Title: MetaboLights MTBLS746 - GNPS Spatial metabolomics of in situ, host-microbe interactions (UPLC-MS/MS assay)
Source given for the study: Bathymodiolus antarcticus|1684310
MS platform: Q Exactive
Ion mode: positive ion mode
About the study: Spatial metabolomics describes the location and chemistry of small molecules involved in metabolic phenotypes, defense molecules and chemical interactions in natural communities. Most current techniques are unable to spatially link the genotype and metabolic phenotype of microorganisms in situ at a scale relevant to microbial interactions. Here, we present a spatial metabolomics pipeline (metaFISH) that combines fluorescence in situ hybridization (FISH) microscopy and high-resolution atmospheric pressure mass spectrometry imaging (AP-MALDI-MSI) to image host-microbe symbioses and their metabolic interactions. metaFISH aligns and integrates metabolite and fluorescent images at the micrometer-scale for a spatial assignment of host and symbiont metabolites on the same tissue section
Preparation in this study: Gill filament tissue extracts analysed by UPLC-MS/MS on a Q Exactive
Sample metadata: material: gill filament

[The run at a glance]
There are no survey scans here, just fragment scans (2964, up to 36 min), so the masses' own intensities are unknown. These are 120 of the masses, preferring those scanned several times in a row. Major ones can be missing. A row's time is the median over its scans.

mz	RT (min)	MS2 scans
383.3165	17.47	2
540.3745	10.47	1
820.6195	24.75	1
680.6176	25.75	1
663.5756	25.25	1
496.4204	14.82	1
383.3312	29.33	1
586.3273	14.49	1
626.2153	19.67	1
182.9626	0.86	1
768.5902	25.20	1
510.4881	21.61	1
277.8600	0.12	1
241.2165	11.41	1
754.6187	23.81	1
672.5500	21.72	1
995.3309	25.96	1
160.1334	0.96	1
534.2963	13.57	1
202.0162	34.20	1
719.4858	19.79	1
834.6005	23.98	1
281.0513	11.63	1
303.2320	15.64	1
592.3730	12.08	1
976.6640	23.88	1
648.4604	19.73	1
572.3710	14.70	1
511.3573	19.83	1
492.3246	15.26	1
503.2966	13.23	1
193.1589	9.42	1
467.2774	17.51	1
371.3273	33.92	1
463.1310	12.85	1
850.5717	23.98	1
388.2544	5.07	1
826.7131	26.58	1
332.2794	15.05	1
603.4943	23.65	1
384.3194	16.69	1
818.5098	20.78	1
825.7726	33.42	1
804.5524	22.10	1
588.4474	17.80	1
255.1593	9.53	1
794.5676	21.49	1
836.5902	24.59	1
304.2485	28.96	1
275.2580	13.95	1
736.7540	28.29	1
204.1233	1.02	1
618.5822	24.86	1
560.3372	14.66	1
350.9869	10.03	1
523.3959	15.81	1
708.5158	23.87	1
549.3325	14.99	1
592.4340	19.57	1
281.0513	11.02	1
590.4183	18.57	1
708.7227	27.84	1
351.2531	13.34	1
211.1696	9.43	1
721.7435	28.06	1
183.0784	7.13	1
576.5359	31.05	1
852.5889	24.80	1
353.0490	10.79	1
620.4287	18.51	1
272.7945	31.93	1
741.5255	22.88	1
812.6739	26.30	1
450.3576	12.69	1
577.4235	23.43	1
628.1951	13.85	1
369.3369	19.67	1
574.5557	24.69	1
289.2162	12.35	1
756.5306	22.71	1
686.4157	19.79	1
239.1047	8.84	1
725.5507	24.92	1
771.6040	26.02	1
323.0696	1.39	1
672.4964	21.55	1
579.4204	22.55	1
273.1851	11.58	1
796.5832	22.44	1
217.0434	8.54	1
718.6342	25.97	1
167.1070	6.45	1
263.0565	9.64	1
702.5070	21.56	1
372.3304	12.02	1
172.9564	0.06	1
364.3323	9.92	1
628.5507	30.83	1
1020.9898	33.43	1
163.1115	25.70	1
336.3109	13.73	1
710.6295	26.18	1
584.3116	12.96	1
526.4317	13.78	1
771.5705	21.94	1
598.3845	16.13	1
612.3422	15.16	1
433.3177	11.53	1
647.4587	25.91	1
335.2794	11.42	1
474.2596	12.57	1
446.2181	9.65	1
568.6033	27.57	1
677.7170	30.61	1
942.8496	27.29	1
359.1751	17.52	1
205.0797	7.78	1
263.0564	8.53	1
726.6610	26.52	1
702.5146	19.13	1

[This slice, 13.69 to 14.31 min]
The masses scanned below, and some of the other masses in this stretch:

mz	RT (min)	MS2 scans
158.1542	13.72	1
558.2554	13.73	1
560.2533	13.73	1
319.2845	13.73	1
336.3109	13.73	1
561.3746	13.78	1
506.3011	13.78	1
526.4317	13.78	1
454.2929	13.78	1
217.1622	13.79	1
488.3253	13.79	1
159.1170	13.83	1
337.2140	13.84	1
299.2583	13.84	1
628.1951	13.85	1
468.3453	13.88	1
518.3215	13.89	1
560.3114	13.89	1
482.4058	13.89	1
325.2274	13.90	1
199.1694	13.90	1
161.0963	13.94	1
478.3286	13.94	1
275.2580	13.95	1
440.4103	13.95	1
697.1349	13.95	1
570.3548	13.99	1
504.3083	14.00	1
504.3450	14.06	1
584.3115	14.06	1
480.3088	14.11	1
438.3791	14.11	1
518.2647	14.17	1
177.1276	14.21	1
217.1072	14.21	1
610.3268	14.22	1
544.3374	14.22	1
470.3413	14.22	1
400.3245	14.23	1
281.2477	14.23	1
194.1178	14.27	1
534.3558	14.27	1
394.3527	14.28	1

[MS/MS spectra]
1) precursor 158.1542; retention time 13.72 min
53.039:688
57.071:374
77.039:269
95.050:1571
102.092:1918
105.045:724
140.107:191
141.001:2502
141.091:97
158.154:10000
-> Neutral losses: C4H8 to 102.092. Fragments: 102.092 C5H12NO+, 57.071 C4H9+, 53.039 C4H5+. Ion C9H20NO+, likely [M+H]+ of C9H19NO; structure open.

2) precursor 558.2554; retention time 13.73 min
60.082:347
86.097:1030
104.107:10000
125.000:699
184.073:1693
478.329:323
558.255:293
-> Small ions: 104.107 C5H14NO+, 86.097 C5H12N+. Often a marker: 104.107 (choline); isomers are possible.

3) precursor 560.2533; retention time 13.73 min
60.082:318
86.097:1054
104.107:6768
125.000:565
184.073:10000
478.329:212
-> Small ions: 104.107 C5H14NO+, 86.097 C5H12N+. Often a marker: 104.107 (choline); isomers are possible. Tentative formulas, best first: C20H43NNaO15+ 0.18.

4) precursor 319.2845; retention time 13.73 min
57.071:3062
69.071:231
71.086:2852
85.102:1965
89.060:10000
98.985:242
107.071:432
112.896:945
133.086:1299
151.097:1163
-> Peaks explained: 151.097 C6H15O4+, 107.071 C4H11O3+, 85.102 C6H13+, 71.086 C5H11+, 57.071 C4H9+. Ion C18H39O4+, likely [M+H]+ of C18H38O4; structure open. Estimated probability 0.99.

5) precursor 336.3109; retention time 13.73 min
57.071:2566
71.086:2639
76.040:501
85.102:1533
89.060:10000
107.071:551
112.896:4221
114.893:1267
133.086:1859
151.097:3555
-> Elutes with scan 4, and together they fit one molecule, C18H38O4, as [M+H]+ there and [M+NH4]+ here. Peaks explained: 151.097 C6H15O4+, 71.086 C5H11+. [M+NH4]+ of C18H38O4: Triethylene Glycol Monododecyl Ether, CCCCCCCCCCCCOCCOCCOCCO, or an isomer much like it. Estimated probability 0.94.
Possible structures for C18H38O4 [M+NH4]+ (probability): Triethylene Glycol Monododecyl Ether, CCCCCCCCCCCCOCCOCCOCCO: 46%; 2-[2-[2-(10-methylundecoxy)ethoxy]ethoxy]ethanol, CC(C)CCCCCCCCCOCCOCCOCCO: 3%; not listed: 51%

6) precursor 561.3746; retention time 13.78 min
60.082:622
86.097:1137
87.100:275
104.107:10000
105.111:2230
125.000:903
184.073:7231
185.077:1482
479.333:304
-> Small ions: 104.107 C5H14NO+, 86.097 C5H12N+. Often a marker: 104.107 (choline); isomers are possible.

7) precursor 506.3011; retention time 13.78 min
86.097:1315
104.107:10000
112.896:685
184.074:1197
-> Tentative composition C23H50KNO6P+. Estimated probability 0.51. Likely class: Glycerophospholipids.

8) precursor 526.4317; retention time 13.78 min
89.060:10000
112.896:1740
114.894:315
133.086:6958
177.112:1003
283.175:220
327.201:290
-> Ion C27H60NO8+, likely [M+NH4]+ of C27H56O8; structure open. Estimated probability 0.96. Likely class: Organooxygen compounds.
Possible structures for C27H56O8 [M+NH4]+ (probability): CCCCCCCCCCCCCOCCOCCOCCOCCOCCOCCOCCO: 19%; CCCCCCCCCCCC(C)OCCOCCOCCOCCOCCOCCOCCO (in silico): 10%; not listed: 71%

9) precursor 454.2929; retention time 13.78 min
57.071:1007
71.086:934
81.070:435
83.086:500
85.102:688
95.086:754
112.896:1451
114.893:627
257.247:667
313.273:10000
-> Peaks explained: 95.086 C7H11+, 71.086 C5H11+, 57.071 C4H9+. lysophosphatidylethanolamine; LPE 16:0; C21H44NO7P; [M+H]+. Branching and the place of the chain on the backbone are not determined.

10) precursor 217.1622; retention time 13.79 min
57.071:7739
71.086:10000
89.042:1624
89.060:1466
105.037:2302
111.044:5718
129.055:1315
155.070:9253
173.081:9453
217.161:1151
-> Small ions: 71.086 C5H11+.

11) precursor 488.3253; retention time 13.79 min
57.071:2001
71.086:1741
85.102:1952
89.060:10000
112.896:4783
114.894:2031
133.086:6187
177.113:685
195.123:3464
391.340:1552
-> Assigned product ions: 195.123 C8H19O5+, 133.086 C6H13O3+, 89.060 C4H9O2+, 85.102 C6H13+, 71.086 C5H11+, 57.071 C4H9+. Tentatively CCCCCCCCCCCCCCOCCOCCOCCOCCOS(=O)(=O)O or a related isomer (C22H46O8S, [M+NH4]+). Estimated probability 0.61.

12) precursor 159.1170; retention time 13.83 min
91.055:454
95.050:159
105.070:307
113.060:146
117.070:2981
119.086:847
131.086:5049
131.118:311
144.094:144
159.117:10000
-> Fragment formulas: 131.086 C10H11+, 119.086 C9H11+, 117.070 C9H9+. Composition C12H15+; not identified further. Estimated probability 1.00.

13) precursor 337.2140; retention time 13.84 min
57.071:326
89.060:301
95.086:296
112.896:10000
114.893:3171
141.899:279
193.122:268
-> Composition C18H34KO3+; not identified further. Another ion of the same compound would help confirm this. Some main peaks are unassigned, so the spectrum may be mixed.

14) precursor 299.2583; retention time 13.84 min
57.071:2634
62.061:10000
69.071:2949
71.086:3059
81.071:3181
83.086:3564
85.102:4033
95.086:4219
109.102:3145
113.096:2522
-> Assigned ions: 95.086 C7H11+, 85.102 C6H13+. Composition C18H35O3+; not identified further. Estimated probability 1.00.
Possible structures for C18H34O3 [M+H]+ (probability): 10-Oxooctadecanoic acid, CCCCCCCCC(=O)CCCCCCCCC(=O)O: 12%; FA 18:1+1O, CCCCCCCCC1OC1CCCCCCCC(=O)O: 7%; not listed: 81%

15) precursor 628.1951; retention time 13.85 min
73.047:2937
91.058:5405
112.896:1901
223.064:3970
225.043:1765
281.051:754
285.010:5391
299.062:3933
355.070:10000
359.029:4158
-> Likely siloxane background ion. Estimated probability 0.95.

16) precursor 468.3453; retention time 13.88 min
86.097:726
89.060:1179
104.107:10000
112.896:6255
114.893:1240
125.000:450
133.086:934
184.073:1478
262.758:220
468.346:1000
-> Peaks explained: 184.073 C5H15NO4P+, 125.000 C2H6O4P+, 104.107 C5H14NO+, 86.097 C5H12N+. Likely the lipid LPC O-15:0 (C23H50NO6P, [M+H]+). Estimated probability 0.79.

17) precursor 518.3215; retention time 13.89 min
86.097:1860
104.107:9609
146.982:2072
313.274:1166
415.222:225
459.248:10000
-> Assigned product ions: 459.248 C21H41NaO7P+, 415.222 C19H37NaO6P+, 146.982 C2H5NaO4P+, 104.107 C5H14NO+, 86.097 C5H12N+. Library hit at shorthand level: LPC 16:0 | C24H50NO7P | [M+Na]+. Branching and the place of the chain on the backbone are not determined.

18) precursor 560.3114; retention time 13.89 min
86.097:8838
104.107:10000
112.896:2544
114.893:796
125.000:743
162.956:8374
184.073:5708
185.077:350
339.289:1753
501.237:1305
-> Assigned product ions: 104.107 C5H14NO+, 86.097 C5H12N+. Ion C26H52KNO7P+, likely [M+K]+ of C26H52NO7P; structure open. Estimated probability 0.89.

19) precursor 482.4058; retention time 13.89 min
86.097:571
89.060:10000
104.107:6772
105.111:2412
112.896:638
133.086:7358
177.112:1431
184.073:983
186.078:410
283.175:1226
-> Tentative composition C25H56NO7+. Estimated probability 0.76.

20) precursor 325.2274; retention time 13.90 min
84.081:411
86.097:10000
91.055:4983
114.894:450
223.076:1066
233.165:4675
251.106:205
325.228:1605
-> Fragment formulas: 233.165 C14H21N2O+, 91.055 C7H7+, 86.097 C5H12N+. Composition C21H29N2O+; not identified further. Estimated probability 1.00.

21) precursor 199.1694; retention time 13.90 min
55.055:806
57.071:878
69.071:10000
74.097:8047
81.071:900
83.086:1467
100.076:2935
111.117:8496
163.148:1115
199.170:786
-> Neutral losses: 2 H2O to 163.148. Assigned product ions: 111.117 C8H15+, 83.086 C6H11+, 69.071 C5H9+. Ion C12H23O2+, likely [M+H]+ of C12H22O2; structure open. Estimated probability 0.88.

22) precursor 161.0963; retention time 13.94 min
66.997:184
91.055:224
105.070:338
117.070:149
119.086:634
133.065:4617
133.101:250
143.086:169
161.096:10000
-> Assigned product ions: 133.065 C9H9O+, 119.086 C9H11+, 105.070 C8H9+. Composition C11H13O+; not identified further. Estimated probability 1.00.

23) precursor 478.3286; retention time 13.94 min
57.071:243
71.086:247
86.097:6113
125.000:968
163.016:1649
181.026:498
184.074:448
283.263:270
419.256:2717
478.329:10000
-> Neutral losses: C3H9N to 419.256. Peaks explained: 163.016 C5H8O4P+, 125.000 C2H6O4P+, 86.097 C5H12N+. Likely the lipid LPC 16:0 (C24H50NO7P, [M+H-H2O]+). Estimated probability 0.82.

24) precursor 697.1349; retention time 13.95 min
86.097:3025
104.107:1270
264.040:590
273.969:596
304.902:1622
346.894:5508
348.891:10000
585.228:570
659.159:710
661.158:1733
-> Small ions: 104.107 C5H14NO+, 86.097 C5H12N+.

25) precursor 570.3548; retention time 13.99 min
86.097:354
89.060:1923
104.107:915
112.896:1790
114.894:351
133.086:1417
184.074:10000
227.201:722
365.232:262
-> Fragment formulas: 184.074 C5H15NO4P+, 104.107 C5H14NO+. Level 3: LPC 22:5 | C30H52NO7P | [M+H]+.

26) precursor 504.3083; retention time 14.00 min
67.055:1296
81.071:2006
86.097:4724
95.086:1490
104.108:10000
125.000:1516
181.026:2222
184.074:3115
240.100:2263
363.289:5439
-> Assigned product ions: 240.100 C8H19NO5P+, 184.074 C5H15NO4P+, 104.108 C5H14NO+, 86.097 C5H12N+. Composition C25H47NO7P+; not identified further. Estimated probability 0.91. Likely class: Glycerophospholipids.

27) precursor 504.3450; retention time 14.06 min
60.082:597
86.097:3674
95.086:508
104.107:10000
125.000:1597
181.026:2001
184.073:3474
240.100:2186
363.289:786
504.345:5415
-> Assigned ions: 240.100 C8H19NO5P+, 184.073 C5H15NO4P+, 104.107 C5H14NO+, 86.097 C5H12N+. Ion C26H51NO6P+, likely [M+H]+ of C26H50NO6P; structure open. Estimated probability 0.93.

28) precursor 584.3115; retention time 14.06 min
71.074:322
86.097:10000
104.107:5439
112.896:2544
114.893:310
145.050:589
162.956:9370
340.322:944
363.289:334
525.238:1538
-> Small ions: 104.107 C5H14NO+, 86.097 C5H12N+. Often a marker: 104.107 (choline), 86.097 (leucine or isoleucine immonium); isomers are possible.

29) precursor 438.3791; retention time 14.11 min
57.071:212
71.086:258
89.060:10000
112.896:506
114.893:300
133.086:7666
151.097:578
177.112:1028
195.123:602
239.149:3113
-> Assigned product ions: 239.149 C10H23O6+, 195.123 C8H19O5+. Ion C23H52NO6+, likely [M+NH4]+ of C23H48O6; structure open. Estimated probability 0.90.
Possible structures for C23H48O6 [M+NH4]+ (probability): 2-[2-[2-[2-(2-tridecoxyethoxy)ethoxy]ethoxy]ethoxy]ethanol, CCCCCCCCCCCCCOCCOCCOCCOCCOCCO: 13%; CCCCCCCCCCCC(C)OCCOCCOCCOCCOCCO (in silico): 8%; CCCCCCCC(CCCCC)OCCOCCOCCOCCOCCO: 3%; not listed: 76%

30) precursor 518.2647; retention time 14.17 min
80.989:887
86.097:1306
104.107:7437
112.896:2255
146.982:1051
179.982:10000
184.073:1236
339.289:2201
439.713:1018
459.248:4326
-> Assigned product ions: 179.982 C2H8KNO4P+, 104.107 C5H14NO+. A weak lead: LPC 15:1, C23H46NO7P, [M+K]+. Estimated probability 0.51.

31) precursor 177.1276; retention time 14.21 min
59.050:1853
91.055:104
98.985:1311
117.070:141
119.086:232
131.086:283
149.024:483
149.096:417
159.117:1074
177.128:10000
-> Fragment formulas: 159.117 C12H15+, 149.096 C10H13O+, 131.086 C10H11+, 119.086 C9H11+, 117.070 C9H9+, 59.050 C3H7O+. Composition C12H17O+; not identified further. Estimated probability 0.98.

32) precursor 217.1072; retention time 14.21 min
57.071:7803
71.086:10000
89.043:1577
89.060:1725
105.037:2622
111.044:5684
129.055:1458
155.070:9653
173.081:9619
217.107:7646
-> Peaks explained: 155.070 C8H11O3+, 71.086 C5H11+. Ion C10H17O5+, likely [M+H]+ of C10H16O5; structure open. Estimated probability 0.76.

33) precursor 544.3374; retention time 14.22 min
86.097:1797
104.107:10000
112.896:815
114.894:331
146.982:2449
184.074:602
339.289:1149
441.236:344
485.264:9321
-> Neutral losses: C3H9N (trimethylamine) to 485.264. Characteristic ions: 104.107 choline. LPC 18:1, C26H52NO7P, [M+Na]+ (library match).

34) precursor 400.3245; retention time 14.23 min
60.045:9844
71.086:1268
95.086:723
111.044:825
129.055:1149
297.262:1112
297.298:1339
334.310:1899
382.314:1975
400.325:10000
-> Neutral losses: H2O to 382.314. Tentative composition C23H46NO2S+. Estimated probability 0.80.

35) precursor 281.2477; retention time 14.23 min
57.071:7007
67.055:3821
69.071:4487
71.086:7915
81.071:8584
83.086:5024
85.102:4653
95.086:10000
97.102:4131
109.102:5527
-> Composition C18H33O2+; not identified further. Estimated probability 1.00. Likely class: Fatty Acyls.

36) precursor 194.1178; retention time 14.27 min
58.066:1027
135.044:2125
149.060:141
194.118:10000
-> Fragment formulas: 149.060 C9H9O2+, 135.044 C8H7O2+, 58.066 C3H8N+. Ion C11H16NO2+, likely [M+H]+ of C11H15NO2; structure open. Estimated probability 0.94.
Possible structures for C11H15NO2 [M+H]+ (probability): 1,3-Benzodioxolylbutanamine, CCC(N)Cc1ccc2c(c1)OCO2: 27%; 3-[[ethyl(methyl)amino]methyl]benzoic acid, CCN(C)Cc1cccc(C(=O)O)c1: 7%; 4-[[ethyl(methyl)amino]methyl]benzoic acid, CCN(C)Cc1ccc(C(=O)O)cc1: 3%; CNC(C)Cc1cccc(C(=O)O)c1 (in silico): 3%; not listed: 60%

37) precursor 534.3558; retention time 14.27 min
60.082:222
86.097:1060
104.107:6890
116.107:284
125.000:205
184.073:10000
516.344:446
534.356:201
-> Fragment formulas: 184.073 C5H15NO4P+, 104.107 C5H14NO+, 86.097 C5H12N+. Lipid: LPC 19:2 (C27H52NO7P, [M+H]+). Double-bond position and branching are not determined.

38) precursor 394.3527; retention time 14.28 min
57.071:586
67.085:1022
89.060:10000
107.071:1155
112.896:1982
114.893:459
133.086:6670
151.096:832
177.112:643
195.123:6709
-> Assigned product ions: 195.123 C8H19O5+, 151.096 C6H15O4+, 107.071 C4H11O3+. Ion C21H48NO5+, likely [M+NH4]+ of C21H44O5; structure open. Estimated probability 0.94. Likely class: Organooxygen compounds.

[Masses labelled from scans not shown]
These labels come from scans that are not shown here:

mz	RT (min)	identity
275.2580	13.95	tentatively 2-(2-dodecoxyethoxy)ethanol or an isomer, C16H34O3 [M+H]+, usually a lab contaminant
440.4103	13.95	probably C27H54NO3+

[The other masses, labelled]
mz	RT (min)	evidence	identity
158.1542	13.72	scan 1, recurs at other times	probably C9H19NO [M+H]+ (perhaps background, or a peak's tail)
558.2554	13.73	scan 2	unknown
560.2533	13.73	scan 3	unknown
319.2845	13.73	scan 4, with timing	probably [M+H]+ of the molecule that gives 336.3109 (Triethylene Glycol Monododecyl Ether or an isomer), usually a lab contaminant
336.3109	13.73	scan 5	Triethylene Glycol Monododecyl Ether or an isomer, C18H38O4 [M+NH4]+, usually a lab contaminant
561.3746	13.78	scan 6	unknown
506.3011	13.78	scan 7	tentatively C23H50KNO6P+
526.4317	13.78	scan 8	probably C27H56O8 [M+NH4]+, in a PEG-type series, so probably a contaminant
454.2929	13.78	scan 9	LPE 16:0, C21H44NO7P [M+H]+
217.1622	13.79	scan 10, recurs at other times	unknown (perhaps background, or a peak's tail)
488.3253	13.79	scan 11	tentatively CCCCCCCCCCCCCCOCCOCCOCCOCCOS(=O)(=O)O or an isomer, C22H46O8S [M+NH4]+, usually a lab contaminant
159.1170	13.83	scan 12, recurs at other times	C12H15+ (perhaps background, or a peak's tail)
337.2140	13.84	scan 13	probably C18H34KO3+ (the spectrum may be mixed)
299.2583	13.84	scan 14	C18H35O3+
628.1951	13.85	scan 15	probably a siloxane background ion
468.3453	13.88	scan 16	likely LPC O-15:0, C23H50NO6P [M+H]+
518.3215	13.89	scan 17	putatively LPC 16:0, C24H50NO7P [M+Na]+
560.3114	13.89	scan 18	probably C26H52NO7P [M+K]+
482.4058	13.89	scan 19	tentatively C25H56NO7+, in a PEG-type series, so probably a contaminant
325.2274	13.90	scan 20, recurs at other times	C21H29N2O+ (perhaps background, or a peak's tail)
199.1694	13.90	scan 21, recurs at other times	probably C12H22O2 [M+H]+ (perhaps background, or a peak's tail)
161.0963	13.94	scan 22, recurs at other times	C11H13O+ (perhaps background, or a peak's tail)
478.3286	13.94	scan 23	likely LPC 16:0, C24H50NO7P [M+H-H2O]+
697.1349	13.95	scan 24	unknown
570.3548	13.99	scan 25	LPC 22:5, C30H52NO7P [M+H]+
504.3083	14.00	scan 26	C25H47NO7P+
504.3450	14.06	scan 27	probably C26H50NO6P [M+H]+
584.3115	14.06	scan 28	unknown
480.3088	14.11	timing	probably [M+H]+ of the molecule that gives 518.2647 (tentatively LPC 15:1)
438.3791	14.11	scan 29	probably C23H48O6 [M+NH4]+, in a PEG-type series, so probably a contaminant
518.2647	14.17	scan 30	tentatively LPC 15:1, C23H46NO7P [M+K]+
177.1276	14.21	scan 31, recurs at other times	C12H17O+ (perhaps background, or a peak's tail)
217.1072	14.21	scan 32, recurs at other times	probably C10H16O5 [M+H]+ (perhaps background, or a peak's tail)
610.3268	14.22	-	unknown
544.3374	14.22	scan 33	putatively LPC 18:1, C26H52NO7P [M+Na]+
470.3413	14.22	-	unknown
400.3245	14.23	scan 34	tentatively C23H46NO2S+
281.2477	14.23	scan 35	C18H33O2+
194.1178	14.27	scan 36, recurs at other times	probably C11H15NO2 [M+H]+ (perhaps background, or a peak's tail)
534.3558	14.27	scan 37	LPC 19:2, C27H52NO7P [M+H]+
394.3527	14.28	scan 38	probably C21H44O5 [M+NH4]+, in a PEG-type series, so probably a contaminant

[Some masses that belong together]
- At 13.73 min, 2 masses probably come from one molecule, Triethylene Glycol Monododecyl Ether or an isomer (C18H38O4), usually a lab contaminant: 336.3109 [M+NH4]+ and 319.2845 [M+H]+.
- At 14.17 min, 2 masses probably come from one molecule, tentatively LPC 15:1 (C23H46NO7P): 518.2647 [M+K]+ and 480.3088 [M+H]+.